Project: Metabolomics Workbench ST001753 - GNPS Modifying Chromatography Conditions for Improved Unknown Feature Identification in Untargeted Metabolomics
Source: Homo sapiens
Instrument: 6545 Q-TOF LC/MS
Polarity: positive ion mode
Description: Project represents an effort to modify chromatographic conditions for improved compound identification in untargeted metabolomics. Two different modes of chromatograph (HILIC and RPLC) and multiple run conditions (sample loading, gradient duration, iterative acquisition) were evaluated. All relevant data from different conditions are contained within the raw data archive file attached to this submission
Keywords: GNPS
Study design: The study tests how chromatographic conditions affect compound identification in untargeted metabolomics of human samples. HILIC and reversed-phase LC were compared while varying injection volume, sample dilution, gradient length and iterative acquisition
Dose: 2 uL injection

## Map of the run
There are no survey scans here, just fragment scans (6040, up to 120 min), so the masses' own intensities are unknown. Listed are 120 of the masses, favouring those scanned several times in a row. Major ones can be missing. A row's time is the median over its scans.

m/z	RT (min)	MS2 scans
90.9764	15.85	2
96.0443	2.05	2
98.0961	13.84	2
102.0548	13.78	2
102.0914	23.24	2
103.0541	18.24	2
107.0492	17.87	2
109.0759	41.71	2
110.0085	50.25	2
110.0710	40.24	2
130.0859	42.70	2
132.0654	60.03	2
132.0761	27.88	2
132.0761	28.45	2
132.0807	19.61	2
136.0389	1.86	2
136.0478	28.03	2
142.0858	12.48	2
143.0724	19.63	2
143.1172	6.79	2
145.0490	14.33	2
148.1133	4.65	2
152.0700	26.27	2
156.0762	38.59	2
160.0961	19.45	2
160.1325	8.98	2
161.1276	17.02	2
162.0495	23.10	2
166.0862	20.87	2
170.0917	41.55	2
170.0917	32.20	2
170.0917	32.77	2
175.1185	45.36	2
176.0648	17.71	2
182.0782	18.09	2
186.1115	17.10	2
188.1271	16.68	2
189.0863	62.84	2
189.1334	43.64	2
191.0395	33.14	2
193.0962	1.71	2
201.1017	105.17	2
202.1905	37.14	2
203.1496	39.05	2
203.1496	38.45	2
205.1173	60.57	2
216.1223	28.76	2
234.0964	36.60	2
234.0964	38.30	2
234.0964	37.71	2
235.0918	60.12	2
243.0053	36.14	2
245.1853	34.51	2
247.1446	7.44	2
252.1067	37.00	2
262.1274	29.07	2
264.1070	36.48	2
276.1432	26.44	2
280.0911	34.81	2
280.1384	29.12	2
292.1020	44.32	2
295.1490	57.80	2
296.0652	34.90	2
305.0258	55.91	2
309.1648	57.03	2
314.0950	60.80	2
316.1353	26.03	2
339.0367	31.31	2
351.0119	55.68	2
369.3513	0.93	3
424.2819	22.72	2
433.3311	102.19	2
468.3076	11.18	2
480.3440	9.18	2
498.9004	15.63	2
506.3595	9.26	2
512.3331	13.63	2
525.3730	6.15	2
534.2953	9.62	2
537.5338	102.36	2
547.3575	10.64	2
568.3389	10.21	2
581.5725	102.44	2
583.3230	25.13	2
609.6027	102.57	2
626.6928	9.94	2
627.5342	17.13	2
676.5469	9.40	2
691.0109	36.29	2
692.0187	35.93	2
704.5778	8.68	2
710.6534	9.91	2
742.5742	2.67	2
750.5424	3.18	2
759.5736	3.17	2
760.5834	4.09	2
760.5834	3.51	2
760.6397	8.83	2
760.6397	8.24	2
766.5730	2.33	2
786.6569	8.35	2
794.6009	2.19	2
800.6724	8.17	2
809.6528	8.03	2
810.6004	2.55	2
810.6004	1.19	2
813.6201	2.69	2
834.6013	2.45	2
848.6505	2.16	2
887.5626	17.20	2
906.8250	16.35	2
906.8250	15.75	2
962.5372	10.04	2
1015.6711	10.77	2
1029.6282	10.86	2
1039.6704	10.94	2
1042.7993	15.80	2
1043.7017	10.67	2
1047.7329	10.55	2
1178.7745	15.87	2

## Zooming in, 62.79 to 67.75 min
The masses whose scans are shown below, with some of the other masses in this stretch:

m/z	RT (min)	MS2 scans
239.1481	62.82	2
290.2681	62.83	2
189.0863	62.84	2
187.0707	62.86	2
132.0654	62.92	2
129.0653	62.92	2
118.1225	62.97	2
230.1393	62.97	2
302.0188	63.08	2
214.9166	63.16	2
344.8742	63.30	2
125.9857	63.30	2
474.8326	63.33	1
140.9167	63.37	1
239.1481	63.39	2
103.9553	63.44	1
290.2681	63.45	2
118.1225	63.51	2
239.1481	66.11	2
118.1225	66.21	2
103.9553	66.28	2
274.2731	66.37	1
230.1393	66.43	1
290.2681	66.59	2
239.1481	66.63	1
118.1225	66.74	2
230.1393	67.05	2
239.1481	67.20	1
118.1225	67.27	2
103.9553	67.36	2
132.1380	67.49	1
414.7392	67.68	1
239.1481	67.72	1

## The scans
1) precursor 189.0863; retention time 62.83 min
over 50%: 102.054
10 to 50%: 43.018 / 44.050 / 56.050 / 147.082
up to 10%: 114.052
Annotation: C7H13N2O4+; most likely C7H12N2O4 as [M+H]+. No structure assigned. Likely class: Carboxylic acids and derivatives.
Assigned peaks: 43.018: C2H3O+; 44.050: C2H6N+; 56.050: C3H6N+; 102.054: C4H8NO2+
Chance of each structure for C7H12N2O4 [M+H]+: 2-[3-(carboxymethyl)imidazolidin-1-yl]acetic acid, O=C(O)CN1CCN(CC(=O)O)C1 (0.14); something else (0.86)

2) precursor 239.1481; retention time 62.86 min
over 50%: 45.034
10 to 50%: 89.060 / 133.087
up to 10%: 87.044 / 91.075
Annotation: Likely pentaethylene glycol, OCCOCCOCCOCCOCCO or a close isomer (C10H22O6, [M+H]+). Likely class: Organooxygen compounds.
Assigned peaks: 45.034: C2H5O+; 87.044: C4H7O2+; 89.060: C4H9O2+; 91.075: C4H11O2+
Chance of each structure for C10H22O6 [M+H]+: pentaethylene glycol, OCCOCCOCCOCCOCCO (0.33); something else (0.67)

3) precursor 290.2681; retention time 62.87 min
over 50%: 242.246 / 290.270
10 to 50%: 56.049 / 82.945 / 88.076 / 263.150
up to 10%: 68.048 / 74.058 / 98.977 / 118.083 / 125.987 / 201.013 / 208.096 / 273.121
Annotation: Tentatively N,N-bis(2-hydroxyethyl)dodecan-1-amine oxide, CCCCCCCCCCCC[N+]([O-])(CCO)CCO or a related isomer (C16H35NO3, [M+H]+). Likely class: Organonitrogen compounds. A better scan would help confirm this.
Assigned peaks: 56.049: C3H6N+; 68.048: C4H6N+; 88.076: C4H10NO+; 242.246: C15H32NO+; 290.270: precursor

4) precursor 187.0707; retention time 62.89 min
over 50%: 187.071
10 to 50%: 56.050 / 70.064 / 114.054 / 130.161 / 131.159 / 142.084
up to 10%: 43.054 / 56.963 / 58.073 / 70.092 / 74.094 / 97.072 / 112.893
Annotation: The ion is C7H11N2O4+. A better scan would help confirm this.

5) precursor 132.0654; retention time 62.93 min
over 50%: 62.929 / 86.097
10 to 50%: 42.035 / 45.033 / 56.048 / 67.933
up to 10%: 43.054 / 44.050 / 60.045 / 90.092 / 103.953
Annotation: The ion is C5H10NO3+. A better scan would help confirm this. Some main peaks are unassigned, so the spectrum may be mixed.

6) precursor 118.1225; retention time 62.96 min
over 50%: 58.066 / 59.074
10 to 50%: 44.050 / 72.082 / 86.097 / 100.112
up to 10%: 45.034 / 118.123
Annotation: Likely N,N-Diethylethanolamine, CCN(CC)CCO (C6H15NO, [M+H]+). Likely class: Organonitrogen compounds.
Assigned peaks: 44.050: C2H6N+; 45.034: C2H5O+; 58.066: C3H8N+; 72.082: C4H10N+; 86.097: C5H12N+; 100.112: C6H14N+; 118.123: precursor
Chance of each structure for C6H15NO [M+H]+: N,N-Diethylethanolamine, CCN(CC)CCO (0.79); something else (0.21)

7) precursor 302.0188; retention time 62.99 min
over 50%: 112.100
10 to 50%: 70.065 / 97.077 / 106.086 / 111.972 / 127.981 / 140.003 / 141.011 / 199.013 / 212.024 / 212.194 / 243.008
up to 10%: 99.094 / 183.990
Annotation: Small ions: 97.077 C5H9N2+, 70.065 C4H8N+.

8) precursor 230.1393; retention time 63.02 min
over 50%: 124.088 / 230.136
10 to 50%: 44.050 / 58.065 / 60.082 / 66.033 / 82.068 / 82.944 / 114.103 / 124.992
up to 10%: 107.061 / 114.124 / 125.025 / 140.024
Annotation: Small ions: 58.065 C3H8N+, 44.050 C2H6N+.

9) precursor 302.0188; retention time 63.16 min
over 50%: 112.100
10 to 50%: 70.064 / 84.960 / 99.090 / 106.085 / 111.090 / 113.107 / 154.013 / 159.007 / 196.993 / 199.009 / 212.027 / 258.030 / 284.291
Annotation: Precursor loses CO2 to 258.030. Small ions: 154.013 C6H4NO4+.

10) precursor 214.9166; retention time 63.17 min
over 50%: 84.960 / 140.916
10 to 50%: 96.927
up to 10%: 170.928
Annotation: Likely inorganic or metal-containing ion.

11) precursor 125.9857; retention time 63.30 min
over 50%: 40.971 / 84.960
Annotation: Likely inorganic or metal-containing ion.

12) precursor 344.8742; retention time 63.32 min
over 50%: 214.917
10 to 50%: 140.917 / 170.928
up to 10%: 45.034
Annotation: Likely inorganic or metal-containing ion.

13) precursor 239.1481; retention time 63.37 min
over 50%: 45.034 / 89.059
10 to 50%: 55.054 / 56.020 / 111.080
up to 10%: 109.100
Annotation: Likely pentaethylene glycol, OCCOCCOCCOCCOCCO or a close isomer (C10H22O6, [M+H]+). Likely class: Organooxygen compounds.
Assigned peaks: 45.034: C2H5O+; 55.054: C4H7+; 89.059: C4H9O2+; 109.100: C8H13+; 111.080: C7H11O+
Chance of each structure for C10H22O6 [M+H]+: pentaethylene glycol, OCCOCCOCCOCCOCCO (0.40); something else (0.60)

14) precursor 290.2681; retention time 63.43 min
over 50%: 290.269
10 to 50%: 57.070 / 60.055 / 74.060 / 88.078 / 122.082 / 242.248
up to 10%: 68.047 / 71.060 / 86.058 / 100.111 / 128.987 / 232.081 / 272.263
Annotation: C16H36NO3+; most likely C16H35NO3 as [M+H]+. No structure assigned.

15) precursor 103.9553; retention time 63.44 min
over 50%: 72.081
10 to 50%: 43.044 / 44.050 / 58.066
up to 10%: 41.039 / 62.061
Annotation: No annotation.

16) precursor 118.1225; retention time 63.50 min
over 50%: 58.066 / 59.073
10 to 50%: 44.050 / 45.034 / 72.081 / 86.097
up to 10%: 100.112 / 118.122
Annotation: Likely N,N-Diethylethanolamine, CCN(CC)CCO (C6H15NO, [M+H]+). Likely class: Organonitrogen compounds.
Assigned peaks: 44.050: C2H6N+; 45.034: C2H5O+; 58.066: C3H8N+; 72.081: C4H10N+; 86.097: C5H12N+; 100.112: C6H14N+; 118.122: precursor
Chance of each structure for C6H15NO [M+H]+: N,N-Diethylethanolamine, CCN(CC)CCO (0.79); something else (0.21)

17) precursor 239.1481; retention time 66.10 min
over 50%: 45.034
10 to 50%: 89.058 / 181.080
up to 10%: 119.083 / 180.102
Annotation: [M+H]+ of C10H22O6; best candidate, uncertain: pentaethylene glycol, OCCOCCOCCOCCOCCO.
Assigned peaks: 45.034: C2H5O+
Chance of each structure for C10H22O6 [M+H]+: pentaethylene glycol, OCCOCCOCCOCCOCCO (0.69); something else (0.31)

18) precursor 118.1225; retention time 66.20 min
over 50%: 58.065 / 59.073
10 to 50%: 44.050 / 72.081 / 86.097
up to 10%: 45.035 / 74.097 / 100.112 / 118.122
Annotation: Likely N,N-Diethylethanolamine, CCN(CC)CCO (C6H15NO, [M+H]+). Likely class: Organonitrogen compounds.
Assigned peaks: 44.050: C2H6N+; 58.065: C3H8N+; 72.081: C4H10N+; 74.097: C4H12N+; 86.097: C5H12N+; 100.112: C6H14N+; 118.122: precursor
Chance of each structure for C6H15NO [M+H]+: N,N-Diethylethanolamine, CCN(CC)CCO (0.79); something else (0.21)

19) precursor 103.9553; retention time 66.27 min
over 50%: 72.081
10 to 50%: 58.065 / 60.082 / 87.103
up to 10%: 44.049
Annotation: No confident match or formula.

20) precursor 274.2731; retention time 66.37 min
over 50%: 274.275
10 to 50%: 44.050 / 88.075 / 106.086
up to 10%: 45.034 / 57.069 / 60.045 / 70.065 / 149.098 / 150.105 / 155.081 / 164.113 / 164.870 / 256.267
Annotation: Likely Lauryldiethanolamine, CCCCCCCCCCCCN(CCO)CCO or a close isomer (C16H35NO2, [M+H]+). Likely class: Organonitrogen compounds.
Assigned peaks: 44.050: C2H6N+; 45.034: C2H5O+; 57.069: C4H9+; 60.045: C2H6NO+; 70.065: C4H8N+; 88.075: C4H10NO+; 106.086: C4H12NO2+; 274.275: precursor

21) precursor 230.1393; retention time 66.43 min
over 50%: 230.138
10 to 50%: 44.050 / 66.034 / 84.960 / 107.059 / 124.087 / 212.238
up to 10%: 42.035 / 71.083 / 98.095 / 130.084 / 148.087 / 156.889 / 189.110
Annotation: The ion is C12H16N5+. Likely class: Diazines. A better scan would help confirm this.
Assigned peaks: 42.035: C2H4N+; 44.050: C2H6N+; 66.034: C4H4N+; 124.087: C6H10N3+; 148.087: C8H10N3+; 230.138: precursor

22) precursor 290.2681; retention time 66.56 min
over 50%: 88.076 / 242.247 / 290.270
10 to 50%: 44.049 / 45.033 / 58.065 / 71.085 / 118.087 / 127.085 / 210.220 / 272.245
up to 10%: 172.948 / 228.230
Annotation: Tentatively N,N-bis(2-hydroxyethyl)dodecan-1-amine oxide, CCCCCCCCCCCC[N+]([O-])(CCO)CCO or a related isomer (C16H35NO3, [M+H]+). Likely class: Organonitrogen compounds.
Assigned peaks: 44.049: C2H6N+; 45.033: C2H5O+; 58.065: C3H8N+; 71.085: C5H11+; 88.076: C4H10NO+; 118.087: C5H12NO2+; 210.220: C14H28N+; 242.247: C15H32NO+; 290.270: precursor

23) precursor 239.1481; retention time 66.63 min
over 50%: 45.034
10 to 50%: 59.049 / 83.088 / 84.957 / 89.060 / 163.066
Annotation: [M+H]+ of C10H22O6; best candidate, uncertain: pentaethylene glycol, OCCOCCOCCOCCOCCO. Likely class: Organooxygen compounds.
Assigned peaks: 45.034: C2H5O+; 59.049: C3H7O+; 89.060: C4H9O2+
Chance of each structure for C10H22O6 [M+H]+: pentaethylene glycol, OCCOCCOCCOCCOCCO (0.59); something else (0.41)

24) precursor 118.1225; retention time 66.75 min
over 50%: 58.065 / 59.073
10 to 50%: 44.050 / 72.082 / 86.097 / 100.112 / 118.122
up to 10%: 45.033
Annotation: Likely N,N-Diethylethanolamine, CCN(CC)CCO (C6H15NO, [M+H]+). Likely class: Organonitrogen compounds.
Assigned peaks: 44.050: C2H6N+; 45.033: C2H5O+; 58.065: C3H8N+; 72.082: C4H10N+; 86.097: C5H12N+; 100.112: C6H14N+; 118.122: precursor
Chance of each structure for C6H15NO [M+H]+: N,N-Diethylethanolamine, CCN(CC)CCO (0.80); something else (0.20)

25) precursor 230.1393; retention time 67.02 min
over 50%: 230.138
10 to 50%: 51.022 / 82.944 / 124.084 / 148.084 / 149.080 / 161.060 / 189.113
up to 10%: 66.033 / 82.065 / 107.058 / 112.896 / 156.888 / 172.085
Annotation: Small ions: 82.065 C5H8N+, 66.033 C4H4N+.

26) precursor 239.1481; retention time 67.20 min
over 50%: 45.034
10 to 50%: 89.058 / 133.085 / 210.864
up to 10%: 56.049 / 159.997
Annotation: C10H23O6+; most likely C10H22O6 as [M+H]+. No structure assigned. A better scan would help confirm this.
Assigned peaks: 45.034: C2H5O+; 133.085: C6H13O3+
Chance of each structure for C10H22O6 [M+H]+: pentaethylene glycol, OCCOCCOCCOCCOCCO (0.27); something else (0.73)

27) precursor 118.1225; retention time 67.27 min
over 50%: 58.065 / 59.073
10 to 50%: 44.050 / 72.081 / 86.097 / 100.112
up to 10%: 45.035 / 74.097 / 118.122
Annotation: Likely N,N-Diethylethanolamine, CCN(CC)CCO (C6H15NO, [M+H]+). Likely class: Organonitrogen compounds.
Assigned peaks: 44.050: C2H6N+; 58.065: C3H8N+; 72.081: C4H10N+; 74.097: C4H12N+; 86.097: C5H12N+; 100.112: C6H14N+; 118.122: precursor
Chance of each structure for C6H15NO [M+H]+: N,N-Diethylethanolamine, CCN(CC)CCO (0.80); something else (0.20)

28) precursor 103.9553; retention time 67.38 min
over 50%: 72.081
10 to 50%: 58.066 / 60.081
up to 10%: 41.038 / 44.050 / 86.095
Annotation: Not annotated.

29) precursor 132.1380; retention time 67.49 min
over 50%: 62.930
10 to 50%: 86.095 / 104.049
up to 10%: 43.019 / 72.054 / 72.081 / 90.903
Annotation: C7H18NO+; most likely C7H17NO as [M+H]+. No structure assigned. Some main peaks are unassigned, so the spectrum may be mixed.

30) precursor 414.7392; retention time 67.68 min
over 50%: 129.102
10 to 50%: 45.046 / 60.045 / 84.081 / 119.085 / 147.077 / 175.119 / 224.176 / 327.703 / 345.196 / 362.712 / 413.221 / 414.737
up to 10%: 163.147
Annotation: Small ions: 163.147 C12H19+, 119.085 C9H11+, 84.081 C5H10N+, 60.045 C2H6NO+.

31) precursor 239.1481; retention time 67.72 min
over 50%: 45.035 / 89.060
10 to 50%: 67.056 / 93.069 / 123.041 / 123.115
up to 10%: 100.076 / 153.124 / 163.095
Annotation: The ion is C10H23O6+. A better scan would help confirm this.

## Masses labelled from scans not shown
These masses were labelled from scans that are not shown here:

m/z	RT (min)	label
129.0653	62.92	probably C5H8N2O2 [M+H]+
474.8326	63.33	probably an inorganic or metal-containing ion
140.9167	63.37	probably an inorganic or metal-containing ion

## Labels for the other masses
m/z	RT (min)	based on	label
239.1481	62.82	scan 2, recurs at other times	likely pentaethylene glycol or an isomer, C10H22O6 [M+H]+, usually a lab contaminant (perhaps background, or a peak's tail)
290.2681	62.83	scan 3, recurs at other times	tentatively N,N-bis(2-hydroxyethyl)dodecan-1-amine oxide or an isomer, C16H35NO3 [M+H]+, usually a lab contaminant (perhaps background, or a peak's tail)
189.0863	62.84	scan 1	probably C7H12N2O4 [M+H]+
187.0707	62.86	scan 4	probably C7H11N2O4+
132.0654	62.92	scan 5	probably C5H10NO3+ (the spectrum may be mixed)
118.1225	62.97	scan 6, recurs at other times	likely N,N-Diethylethanolamine, C6H15NO [M+H]+, usually a lab contaminant (perhaps background, or a peak's tail)
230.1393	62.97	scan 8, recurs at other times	no label (perhaps background, or a peak's tail)
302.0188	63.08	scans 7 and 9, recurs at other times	no label (perhaps background, or a peak's tail)
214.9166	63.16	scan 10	probably an inorganic or metal-containing ion
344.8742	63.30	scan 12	probably an inorganic or metal-containing ion
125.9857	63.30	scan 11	probably an inorganic or metal-containing ion
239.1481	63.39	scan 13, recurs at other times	likely pentaethylene glycol or an isomer, C10H22O6 [M+H]+, usually a lab contaminant (perhaps background, or a peak's tail)
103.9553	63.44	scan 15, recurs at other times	no label (perhaps background, or a peak's tail)
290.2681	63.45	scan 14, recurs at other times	probably C16H35NO3 [M+H]+ (perhaps background, or a peak's tail)
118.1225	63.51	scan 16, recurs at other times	likely N,N-Diethylethanolamine, C6H15NO [M+H]+, usually a lab contaminant (perhaps background, or a peak's tail)
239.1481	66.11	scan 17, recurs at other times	tentatively pentaethylene glycol, C10H22O6 [M+H]+, usually a lab contaminant (perhaps background, or a peak's tail)
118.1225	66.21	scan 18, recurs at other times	likely N,N-Diethylethanolamine, C6H15NO [M+H]+, usually a lab contaminant (perhaps background, or a peak's tail)
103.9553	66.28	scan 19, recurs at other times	no label (perhaps background, or a peak's tail)
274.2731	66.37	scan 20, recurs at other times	likely Lauryldiethanolamine or an isomer, C16H35NO2 [M+H]+, usually a lab contaminant (perhaps background, or a peak's tail)
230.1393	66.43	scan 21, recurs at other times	probably C12H16N5+ (perhaps background, or a peak's tail)
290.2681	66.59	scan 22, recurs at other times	tentatively N,N-bis(2-hydroxyethyl)dodecan-1-amine oxide or an isomer, C16H35NO3 [M+H]+, usually a lab contaminant (perhaps background, or a peak's tail)
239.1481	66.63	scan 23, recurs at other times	tentatively pentaethylene glycol, C10H22O6 [M+H]+, usually a lab contaminant (perhaps background, or a peak's tail)
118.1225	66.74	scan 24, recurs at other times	likely N,N-Diethylethanolamine, C6H15NO [M+H]+, usually a lab contaminant (perhaps background, or a peak's tail)
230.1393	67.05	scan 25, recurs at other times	no label (perhaps background, or a peak's tail)
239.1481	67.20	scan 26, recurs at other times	probably C10H22O6 [M+H]+ (perhaps background, or a peak's tail)
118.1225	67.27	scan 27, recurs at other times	likely N,N-Diethylethanolamine, C6H15NO [M+H]+, usually a lab contaminant (perhaps background, or a peak's tail)
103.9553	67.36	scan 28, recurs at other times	no label (perhaps background, or a peak's tail)
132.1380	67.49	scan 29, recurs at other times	probably C7H17NO [M+H]+ (the spectrum may be mixed) (perhaps background, or a peak's tail)
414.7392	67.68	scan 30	no label
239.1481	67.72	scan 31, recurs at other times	probably C10H23O6+ (perhaps background, or a peak's tail)